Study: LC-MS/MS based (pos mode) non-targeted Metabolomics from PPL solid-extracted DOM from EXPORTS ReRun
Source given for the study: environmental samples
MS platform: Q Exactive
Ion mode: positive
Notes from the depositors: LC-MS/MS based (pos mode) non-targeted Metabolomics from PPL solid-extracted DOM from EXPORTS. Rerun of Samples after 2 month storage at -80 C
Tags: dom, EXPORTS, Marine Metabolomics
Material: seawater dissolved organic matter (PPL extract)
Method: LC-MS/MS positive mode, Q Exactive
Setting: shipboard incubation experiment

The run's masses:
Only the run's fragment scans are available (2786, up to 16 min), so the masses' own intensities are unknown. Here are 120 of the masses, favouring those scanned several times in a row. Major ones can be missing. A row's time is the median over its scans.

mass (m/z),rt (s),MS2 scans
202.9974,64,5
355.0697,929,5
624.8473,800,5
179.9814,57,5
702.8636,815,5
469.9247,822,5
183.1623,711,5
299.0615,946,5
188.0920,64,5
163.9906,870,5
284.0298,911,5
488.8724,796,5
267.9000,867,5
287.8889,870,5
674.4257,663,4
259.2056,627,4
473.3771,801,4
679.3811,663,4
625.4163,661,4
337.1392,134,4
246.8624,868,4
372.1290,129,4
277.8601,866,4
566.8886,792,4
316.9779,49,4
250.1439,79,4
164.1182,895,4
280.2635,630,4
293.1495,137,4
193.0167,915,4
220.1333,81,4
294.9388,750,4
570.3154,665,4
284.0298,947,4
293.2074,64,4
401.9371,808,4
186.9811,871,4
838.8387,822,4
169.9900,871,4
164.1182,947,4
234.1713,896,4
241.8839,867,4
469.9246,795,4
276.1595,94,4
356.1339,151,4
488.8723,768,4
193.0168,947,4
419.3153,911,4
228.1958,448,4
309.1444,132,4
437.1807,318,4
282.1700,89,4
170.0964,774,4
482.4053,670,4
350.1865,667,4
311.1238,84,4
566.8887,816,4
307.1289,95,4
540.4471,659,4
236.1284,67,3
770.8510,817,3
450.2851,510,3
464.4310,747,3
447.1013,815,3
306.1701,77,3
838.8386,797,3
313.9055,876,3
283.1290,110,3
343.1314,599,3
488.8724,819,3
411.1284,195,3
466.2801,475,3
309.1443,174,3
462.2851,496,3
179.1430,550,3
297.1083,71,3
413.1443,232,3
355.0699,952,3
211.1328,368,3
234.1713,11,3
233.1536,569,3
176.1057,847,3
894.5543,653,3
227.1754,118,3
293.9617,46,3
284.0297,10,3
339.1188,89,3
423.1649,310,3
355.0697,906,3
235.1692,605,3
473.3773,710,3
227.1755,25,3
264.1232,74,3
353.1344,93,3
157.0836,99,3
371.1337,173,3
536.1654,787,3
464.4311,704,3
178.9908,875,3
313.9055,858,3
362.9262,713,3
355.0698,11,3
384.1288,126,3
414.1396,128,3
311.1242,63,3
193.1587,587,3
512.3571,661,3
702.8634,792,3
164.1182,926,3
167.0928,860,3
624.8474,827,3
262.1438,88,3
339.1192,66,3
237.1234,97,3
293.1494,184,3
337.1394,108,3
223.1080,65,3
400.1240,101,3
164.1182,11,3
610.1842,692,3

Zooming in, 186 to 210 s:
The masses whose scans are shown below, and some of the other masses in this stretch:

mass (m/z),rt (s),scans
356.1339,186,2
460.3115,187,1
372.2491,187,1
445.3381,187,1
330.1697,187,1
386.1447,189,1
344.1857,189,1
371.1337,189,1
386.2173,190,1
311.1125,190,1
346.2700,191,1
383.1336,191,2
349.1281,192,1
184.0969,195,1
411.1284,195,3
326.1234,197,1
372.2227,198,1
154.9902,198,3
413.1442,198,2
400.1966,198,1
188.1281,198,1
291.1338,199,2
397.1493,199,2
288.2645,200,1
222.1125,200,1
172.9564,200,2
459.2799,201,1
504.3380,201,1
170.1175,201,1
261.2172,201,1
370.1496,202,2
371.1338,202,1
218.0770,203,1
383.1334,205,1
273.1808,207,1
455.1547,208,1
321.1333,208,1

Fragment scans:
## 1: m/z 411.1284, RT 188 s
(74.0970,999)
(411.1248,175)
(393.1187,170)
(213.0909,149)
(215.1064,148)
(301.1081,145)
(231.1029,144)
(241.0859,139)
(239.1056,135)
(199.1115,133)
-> Likely formula C19H22O10 ([M+H]+, ion C19H23O10+). Estimated probability 0.91.
Peak assignments: 411.1248: precursor; 393.1187: C19H21O9+ (loss of H2O); 301.1081: C17H17O5+; 241.0859: C15H13O3+; 231.1029: C14H15O3+; 215.1064: C14H15O2+; 213.0909: C14H13O2+; 199.1115: C14H15O+

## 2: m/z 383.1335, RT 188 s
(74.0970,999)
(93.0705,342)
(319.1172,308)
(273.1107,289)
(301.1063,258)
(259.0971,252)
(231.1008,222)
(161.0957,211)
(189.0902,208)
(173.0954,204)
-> The ion is C18H23O9+. A better scan would help confirm this.

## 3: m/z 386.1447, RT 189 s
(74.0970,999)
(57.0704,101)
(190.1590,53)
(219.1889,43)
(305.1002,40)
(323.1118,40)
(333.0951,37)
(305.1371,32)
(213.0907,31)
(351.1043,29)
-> Tentative composition C17H24NO9+. A better scan would help confirm this. Estimated probability 0.87.
Peak assignments: 190.1590: C13H20N+; 57.0704: C4H9+

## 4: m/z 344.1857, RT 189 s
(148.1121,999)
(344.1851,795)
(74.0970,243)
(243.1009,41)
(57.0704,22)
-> The ion is C20H26NO4+. Estimated probability 1.00.
Peak assignments: 344.1851: precursor; 148.1121: C10H14N+; 74.0970: C4H12N+

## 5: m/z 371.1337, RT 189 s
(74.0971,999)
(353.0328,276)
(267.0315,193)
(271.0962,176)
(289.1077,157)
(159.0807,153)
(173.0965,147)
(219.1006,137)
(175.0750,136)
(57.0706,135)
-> Likely formula C17H22O9 ([M+H]+, ion C17H23O9+). Estimated probability 0.82.
Peak assignments: 289.1077: C16H17O5+; 271.0962: C16H15O4+; 175.0750: C11H11O2+; 173.0965: C12H13O+; 159.0807: C11H11O+; 57.0706: C4H9+

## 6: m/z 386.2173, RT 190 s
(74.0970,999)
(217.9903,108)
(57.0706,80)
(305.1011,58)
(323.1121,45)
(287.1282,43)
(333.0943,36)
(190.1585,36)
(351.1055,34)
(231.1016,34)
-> By mass alone: 74.0970 C4H12N+. Candidate ion formulas, none certain: C19H32NO7+, score 0.12. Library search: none.

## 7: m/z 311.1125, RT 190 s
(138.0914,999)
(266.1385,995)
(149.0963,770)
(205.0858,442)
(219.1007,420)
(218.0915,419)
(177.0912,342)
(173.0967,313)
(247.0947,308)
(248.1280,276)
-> Likely formula C15H18O7 ([M+H]+, ion C15H19O7+). Estimated probability 0.97.
Peak assignments: 205.0858: C12H13O3+; 177.0912: C11H13O2+; 173.0967: C12H13O+; 149.0963: C10H13O+

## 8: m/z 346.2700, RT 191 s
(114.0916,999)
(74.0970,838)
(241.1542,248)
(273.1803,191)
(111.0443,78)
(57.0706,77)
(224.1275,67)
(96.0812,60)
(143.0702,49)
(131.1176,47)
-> By mass alone: 114.0916 C6H12NO+, 111.0443 C6H7O2+, 96.0812 C6H10N+, 74.0970 C4H12N+. Candidate ion formulas, none certain: C17H36N3O4+, score 0.39. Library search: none.

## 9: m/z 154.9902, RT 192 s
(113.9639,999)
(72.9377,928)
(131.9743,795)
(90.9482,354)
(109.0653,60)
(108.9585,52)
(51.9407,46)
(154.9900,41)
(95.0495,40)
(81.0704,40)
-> Likely inorganic or metal-containing ion. Estimated probability 0.80.

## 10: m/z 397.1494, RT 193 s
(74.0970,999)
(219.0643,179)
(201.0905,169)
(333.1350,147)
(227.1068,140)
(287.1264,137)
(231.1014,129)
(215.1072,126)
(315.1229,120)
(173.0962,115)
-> Likely formula C19H24O9 ([M+H]+, ion C19H25O9+).

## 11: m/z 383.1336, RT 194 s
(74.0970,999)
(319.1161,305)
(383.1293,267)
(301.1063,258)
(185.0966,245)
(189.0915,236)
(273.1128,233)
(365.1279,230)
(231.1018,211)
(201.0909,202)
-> Likely formula C18H22O9 ([M+H]+, ion C18H23O9+). Estimated probability 0.94.
Peak assignments: 273.1128: C16H17O4+; 231.1018: C14H15O3+; 201.0909: C13H13O2+; 189.0915: C12H13O2+; 185.0966: C13H13O+

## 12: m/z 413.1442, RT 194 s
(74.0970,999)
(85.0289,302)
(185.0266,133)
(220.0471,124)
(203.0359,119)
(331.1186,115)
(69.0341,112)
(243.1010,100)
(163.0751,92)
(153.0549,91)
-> Likely formula C19H24O10 ([M+H]+, ion C19H25O10+). Much of the strong signal is not assigned to this ion.

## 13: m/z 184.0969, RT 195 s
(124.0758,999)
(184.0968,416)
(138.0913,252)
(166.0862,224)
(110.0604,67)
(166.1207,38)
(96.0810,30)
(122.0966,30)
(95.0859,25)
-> Likely formula C9H13NO3 ([M+H]+, ion C9H14NO3+). Estimated probability 0.91.
Possible structures for C9H13NO3 [M+H]+ (probability): CC1(C)OC(=O)C2C(=O)NCCC21 0.07; O=C(O)CC12CCCN1C(=O)CC2 (in silico) 0.04; other 0.89
Peak assignments: 184.0968: precursor; 166.0862: C9H12NO2+ (loss of H2O); 138.0913: C8H12NO+ (loss of CH2O2); 124.0758: C7H10NO+ (loss of C2H4O2); 110.0604: C6H8NO+ (loss of C3H6O2)

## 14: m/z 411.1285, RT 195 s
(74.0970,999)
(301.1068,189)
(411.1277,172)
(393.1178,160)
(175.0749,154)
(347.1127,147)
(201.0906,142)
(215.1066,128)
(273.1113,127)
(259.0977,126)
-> Tentative composition C19H23O10+.

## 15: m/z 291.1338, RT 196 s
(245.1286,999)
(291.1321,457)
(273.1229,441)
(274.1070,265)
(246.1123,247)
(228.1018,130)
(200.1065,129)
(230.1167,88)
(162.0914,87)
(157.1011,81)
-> The ion is C15H19N2O4+. Estimated probability 0.99.
Peak assignments: 291.1321: precursor; 246.1123: C14H16NO3+ (loss of CH3NO); 245.1286: C14H17N2O2+ (loss of CH2O2); 228.1018: C14H14NO2+ (loss of CH5NO2); 162.0914: C10H12NO+; 157.1011: C12H13+

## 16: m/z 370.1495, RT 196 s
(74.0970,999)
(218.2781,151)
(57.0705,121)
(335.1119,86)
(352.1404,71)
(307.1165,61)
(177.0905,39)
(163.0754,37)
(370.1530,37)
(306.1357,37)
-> Tentative composition C17H24NO8+. Estimated probability 0.81.
Peak assignments: 370.1530: precursor; 352.1404: C17H22NO7+ (loss of H2O); 74.0970: C4H12N+; 57.0705: C4H9+

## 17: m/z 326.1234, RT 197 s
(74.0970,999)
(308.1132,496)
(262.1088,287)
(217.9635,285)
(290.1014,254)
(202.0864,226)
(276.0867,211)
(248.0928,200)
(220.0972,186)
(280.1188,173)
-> Likely formula C15H19NO7 ([M+H]+, ion C15H20NO7+). Estimated probability 0.83.
Peak assignments: 308.1132: C15H18NO6+ (loss of H2O); 280.1188: C14H18NO5+ (loss of CH2O2); 276.0867: C14H14NO5+; 262.1088: C14H16NO4+ (loss of CH2O2 + H2O); 248.0928: C13H14NO4+ (loss of C2H6O3); 220.0972: C12H14NO3+; 202.0864: C12H12NO2+; 74.0970: C4H12N+

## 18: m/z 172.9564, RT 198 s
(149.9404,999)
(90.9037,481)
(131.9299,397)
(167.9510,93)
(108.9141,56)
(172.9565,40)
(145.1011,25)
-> Likely inorganic or metal-containing ion. Estimated probability 0.80.

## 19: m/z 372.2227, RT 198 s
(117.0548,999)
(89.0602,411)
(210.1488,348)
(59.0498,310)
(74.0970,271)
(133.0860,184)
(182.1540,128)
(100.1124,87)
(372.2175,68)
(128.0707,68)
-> The ion is C15H34NO9+. Estimated probability 0.99. Class: Carboxylic acids and derivatives.
Peak assignments: 210.1488: C12H20NO2+; 182.1540: C11H20NO+; 133.0860: C6H13O3+; 117.0548: C5H9O3+; 89.0602: C4H9O2+; 59.0498: C3H7O+

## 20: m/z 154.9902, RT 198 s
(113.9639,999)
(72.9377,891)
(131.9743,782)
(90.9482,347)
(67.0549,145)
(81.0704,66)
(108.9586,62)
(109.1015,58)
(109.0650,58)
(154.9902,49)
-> Likely inorganic or metal-containing ion. Estimated probability 0.80.

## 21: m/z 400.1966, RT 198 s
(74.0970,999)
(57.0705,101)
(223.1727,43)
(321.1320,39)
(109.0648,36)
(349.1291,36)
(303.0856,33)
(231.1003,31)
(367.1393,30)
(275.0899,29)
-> Tentative composition C19H30NO8+. A better scan would help confirm this. Estimated probability 0.84.
Peak assignments: 57.0705: C4H9+

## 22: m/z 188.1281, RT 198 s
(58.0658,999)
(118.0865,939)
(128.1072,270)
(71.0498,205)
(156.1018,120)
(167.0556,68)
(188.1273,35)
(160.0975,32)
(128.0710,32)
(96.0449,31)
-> Likely formula C9H17NO3 ([M+H]+, ion C9H18NO3+). Estimated probability 0.96. Class: Carboxylic acids and derivatives.
Peak assignments: 188.1273: precursor; 156.1018: C8H14NO2+ (loss of CH4O); 128.1072: C7H14NO+ (loss of C2H4O2); 118.0865: C5H12NO2+ (loss of C4H6O); 71.0498: C4H7O+; 58.0658: C3H8N+

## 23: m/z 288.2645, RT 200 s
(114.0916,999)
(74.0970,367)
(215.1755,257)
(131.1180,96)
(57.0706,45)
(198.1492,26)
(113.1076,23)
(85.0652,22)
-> Candidate ion formulas, none certain: C15H34N3O2+, score 0.77. The first would be C15H33N3O2 as [M+H]+. Assuming C15H34N3O2+: peaks explained: 215.1755 C11H23N2O2+, 131.1180 C6H15N2O+, 114.0916 C6H12NO+, 74.0970 C4H12N+, 57.0706 C4H9+. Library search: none.

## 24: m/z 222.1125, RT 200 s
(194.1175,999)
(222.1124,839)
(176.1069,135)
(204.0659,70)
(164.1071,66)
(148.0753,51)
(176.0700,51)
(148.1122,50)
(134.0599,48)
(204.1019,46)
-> The ion is C12H16NO3+. Estimated probability 1.00.
Peak assignments: 222.1124: precursor; 204.1019: C12H14NO2+ (loss of H2O); 194.1175: C11H16NO2+ (loss of CO); 176.1069: C11H14NO+ (loss of CH2O2); 164.1071: C10H14NO+ (loss of C2H2O2); 148.1122: C10H14N+ (loss of C2H2O3); 148.0753: C9H10NO+ (loss of C3H6O2); 134.0599: C8H8NO+ (loss of C4H8O2)

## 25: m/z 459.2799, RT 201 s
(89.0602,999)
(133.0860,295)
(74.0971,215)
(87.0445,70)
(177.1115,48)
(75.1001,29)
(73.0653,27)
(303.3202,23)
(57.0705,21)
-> [M+H]+ of C20H42O11, probably decaethylene glycol, OCCOCCOCCOCCOCCOCCOCCOCCOCCOCCO. Estimated probability 0.89. Class: Organooxygen compounds.
Possible structures for C20H42O11 [M+H]+ (probability): decaethylene glycol, OCCOCCOCCOCCOCCOCCOCCOCCOCCOCCO 0.89; other 0.11
Peak assignments: 133.0860: C6H13O3+; 89.0602: C4H9O2+; 87.0445: C4H7O2+

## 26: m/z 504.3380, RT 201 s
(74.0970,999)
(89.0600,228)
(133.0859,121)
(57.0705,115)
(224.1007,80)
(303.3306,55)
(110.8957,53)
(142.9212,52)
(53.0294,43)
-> The ion is C22H50NO11+. Estimated probability 0.97. Class: Organooxygen compounds. A better scan would help confirm this.
Peak assignments: 133.0859: C6H13O3+; 89.0600: C4H9O2+; 57.0705: C4H9+

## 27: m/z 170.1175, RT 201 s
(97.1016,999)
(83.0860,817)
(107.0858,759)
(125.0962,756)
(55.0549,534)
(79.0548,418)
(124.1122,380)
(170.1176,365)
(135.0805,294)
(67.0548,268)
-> Level 3: related to the [M+H-H2O]+ ion of Azelaic acid, O=C(O)CCCCCCCC(=O)O, with +HN -O (-0.9840 Da). Ion formula C9H16NO2+. The formula is firmer than the structure.
Peak assignments: 170.1176: precursor; 135.0805: C9H11O+ (loss of H2O + NH3); 125.0962: C8H13O+ (loss of CH3NO); 124.1122: C8H14N+ (loss of CH2O2); 107.0858: C8H11+ (loss of CH5NO2); 97.1016: C7H13+ (loss of C2H3NO2); 83.0860: C6H11+ (loss of C3H5NO2); 79.0548: C6H7+ (loss of C3H9NO2); 67.0548: C5H7+; 55.0549: C4H7+

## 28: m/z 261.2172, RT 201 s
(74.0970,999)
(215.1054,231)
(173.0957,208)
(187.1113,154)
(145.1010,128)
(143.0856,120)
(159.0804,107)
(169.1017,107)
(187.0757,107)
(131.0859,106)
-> By mass alone: 74.0970 C4H12N+. Candidate ion formulas, none certain: C13H29N2O3+, score 0.09. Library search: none.

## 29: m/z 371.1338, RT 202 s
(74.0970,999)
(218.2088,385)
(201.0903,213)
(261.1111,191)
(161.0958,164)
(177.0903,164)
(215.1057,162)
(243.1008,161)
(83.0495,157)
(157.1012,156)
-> The ion is C17H23O9+. A better scan would help confirm this.

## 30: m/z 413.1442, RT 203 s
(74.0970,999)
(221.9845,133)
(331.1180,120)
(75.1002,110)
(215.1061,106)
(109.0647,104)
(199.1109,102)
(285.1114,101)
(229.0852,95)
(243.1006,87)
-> The ion is C19H25O10+. A better scan would help confirm this. Much of the strong signal is not assigned to this ion.

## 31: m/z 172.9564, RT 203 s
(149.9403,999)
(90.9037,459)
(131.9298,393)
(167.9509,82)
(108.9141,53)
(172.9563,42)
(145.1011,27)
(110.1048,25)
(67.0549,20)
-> Likely inorganic or metal-containing ion. Estimated probability 0.80.

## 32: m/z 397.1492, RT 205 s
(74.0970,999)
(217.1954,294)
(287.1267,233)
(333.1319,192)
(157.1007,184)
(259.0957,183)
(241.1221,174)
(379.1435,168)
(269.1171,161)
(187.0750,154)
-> The ion is C19H25O9+. A better scan would help confirm this.

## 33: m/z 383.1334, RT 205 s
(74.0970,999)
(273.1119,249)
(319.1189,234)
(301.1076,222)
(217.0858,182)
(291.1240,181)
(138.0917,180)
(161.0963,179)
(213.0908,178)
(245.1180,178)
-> Likely formula C18H22O9 ([M+H]+, ion C18H23O9+). Estimated probability 0.95.
Peak assignments: 319.1189: C17H19O6+ (loss of CH2O2 + H2O); 301.1076: C17H17O5+; 291.1240: C16H19O5+ (loss of C2H4O4); 273.1119: C16H17O4+; 245.1180: C15H17O3+; 217.0858: C13H13O3+; 213.0908: C14H13O2+; 161.0963: C11H13O+

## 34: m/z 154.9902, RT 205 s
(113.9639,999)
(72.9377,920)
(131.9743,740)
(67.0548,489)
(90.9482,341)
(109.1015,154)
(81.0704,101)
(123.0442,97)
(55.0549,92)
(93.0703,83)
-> Probably not a sample metabolite as such: iron adduct ion, FeC4H7N2O+. Estimated probability 0.95.

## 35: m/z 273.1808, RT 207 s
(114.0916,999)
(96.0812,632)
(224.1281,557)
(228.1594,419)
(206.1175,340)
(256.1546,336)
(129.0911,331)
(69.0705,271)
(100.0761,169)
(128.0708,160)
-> Likely formula C13H24N2O4 ([M+H]+, ion C13H25N2O4+). Estimated probability 0.95. Class: Fatty Acyls.
Possible structures for C13H24N2O4 [M+H]+ (probability): COC(=O)CCCCCNC(=O)CCCCC(N)=O (in silico) 0.19; other 0.81
Peak assignments: 256.1546: C13H22NO4+ (loss of NH3); 228.1594: C12H22NO3+ (loss of CH3NO); 224.1281: C12H18NO3+; 206.1175: C12H16NO2+; 129.0911: C7H13O2+; 128.0708: C6H10NO2+; 114.0916: C6H12NO+; 100.0761: C5H10NO+; 96.0812: C6H10N+; 69.0705: C5H9+

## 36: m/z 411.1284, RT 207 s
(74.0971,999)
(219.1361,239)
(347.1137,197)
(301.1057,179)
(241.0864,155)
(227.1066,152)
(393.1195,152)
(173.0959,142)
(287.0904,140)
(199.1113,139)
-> Likely formula C19H22O10 ([M+H]+, ion C19H23O10+). Estimated probability 0.90.
Peak assignments: 393.1195: C19H21O9+ (loss of H2O); 347.1137: C18H19O7+ (loss of CH2O2 + H2O); 241.0864: C15H13O3+; 227.1066: C15H15O2+; 199.1113: C14H15O+; 173.0959: C12H13O+

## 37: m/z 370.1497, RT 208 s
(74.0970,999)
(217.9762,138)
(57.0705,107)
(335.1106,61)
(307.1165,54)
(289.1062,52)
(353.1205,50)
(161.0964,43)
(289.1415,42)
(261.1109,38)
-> Tentative composition C17H24NO8+. Another ion of the same compound would help confirm this. Estimated probability 0.88.
Peak assignments: 161.0964: C11H13O+; 74.0970: C4H12N+; 57.0705: C4H9+

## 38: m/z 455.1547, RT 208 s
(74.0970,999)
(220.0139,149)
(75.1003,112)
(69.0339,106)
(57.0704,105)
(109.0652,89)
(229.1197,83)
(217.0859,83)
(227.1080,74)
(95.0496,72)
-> By mass alone: 109.0652 C7H9O+, 95.0496 C6H7O+, 74.0970 C4H12N+, 69.0339 C4H5O+, 57.0704 C4H9+. Formula: undetermined. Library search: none.

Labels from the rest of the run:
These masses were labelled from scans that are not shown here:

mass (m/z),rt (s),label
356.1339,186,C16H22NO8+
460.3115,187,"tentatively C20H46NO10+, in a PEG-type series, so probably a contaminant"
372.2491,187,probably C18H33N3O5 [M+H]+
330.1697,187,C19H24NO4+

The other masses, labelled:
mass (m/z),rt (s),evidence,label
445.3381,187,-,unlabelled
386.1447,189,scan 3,tentatively C17H24NO9+
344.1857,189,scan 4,C20H26NO4+
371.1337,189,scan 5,probably C17H22O9 [M+H]+
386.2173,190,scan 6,unlabelled
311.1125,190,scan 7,probably C15H18O7 [M+H]+
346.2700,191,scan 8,unlabelled
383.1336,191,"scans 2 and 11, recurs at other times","probably C18H22O9 [M+H]+ (perhaps background, or a peak's tail)"
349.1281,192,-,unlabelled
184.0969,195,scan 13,probably C9H13NO3 [M+H]+
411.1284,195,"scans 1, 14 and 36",probably C19H22O10 [M+H]+
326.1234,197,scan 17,probably C15H19NO7 [M+H]+
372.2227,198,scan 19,"C15H34NO9+, in a PEG-type series, so probably a contaminant"
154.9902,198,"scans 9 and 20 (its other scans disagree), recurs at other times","probably an inorganic or metal-containing ion (perhaps background, or a peak's tail)"
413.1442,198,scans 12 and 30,probably C19H24O10 [M+H]+ (the spectrum may be mixed)
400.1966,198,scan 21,tentatively C19H30NO8+
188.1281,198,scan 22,probably C9H17NO3 [M+H]+
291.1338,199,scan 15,C15H19N2O4+
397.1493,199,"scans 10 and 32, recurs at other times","probably C19H24O9 [M+H]+ (perhaps background, or a peak's tail)"
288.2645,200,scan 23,unlabelled
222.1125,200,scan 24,C12H16NO3+
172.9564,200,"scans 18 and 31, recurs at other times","probably an inorganic or metal-containing ion (perhaps background, or a peak's tail)"
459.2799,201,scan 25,"likely decaethylene glycol, C20H42O11 [M+H]+, usually a lab contaminant"
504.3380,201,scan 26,"probably C22H50NO11+, in a PEG-type series, so probably a contaminant"
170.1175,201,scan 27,C9H16NO2+
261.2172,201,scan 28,unlabelled
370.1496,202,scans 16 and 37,tentatively C17H24NO8+
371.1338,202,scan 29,probably C17H23O9+
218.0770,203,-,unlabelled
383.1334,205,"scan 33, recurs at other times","probably C18H22O9 [M+H]+ (perhaps background, or a peak's tail)"
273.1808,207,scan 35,probably C13H24N2O4 [M+H]+
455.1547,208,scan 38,unlabelled
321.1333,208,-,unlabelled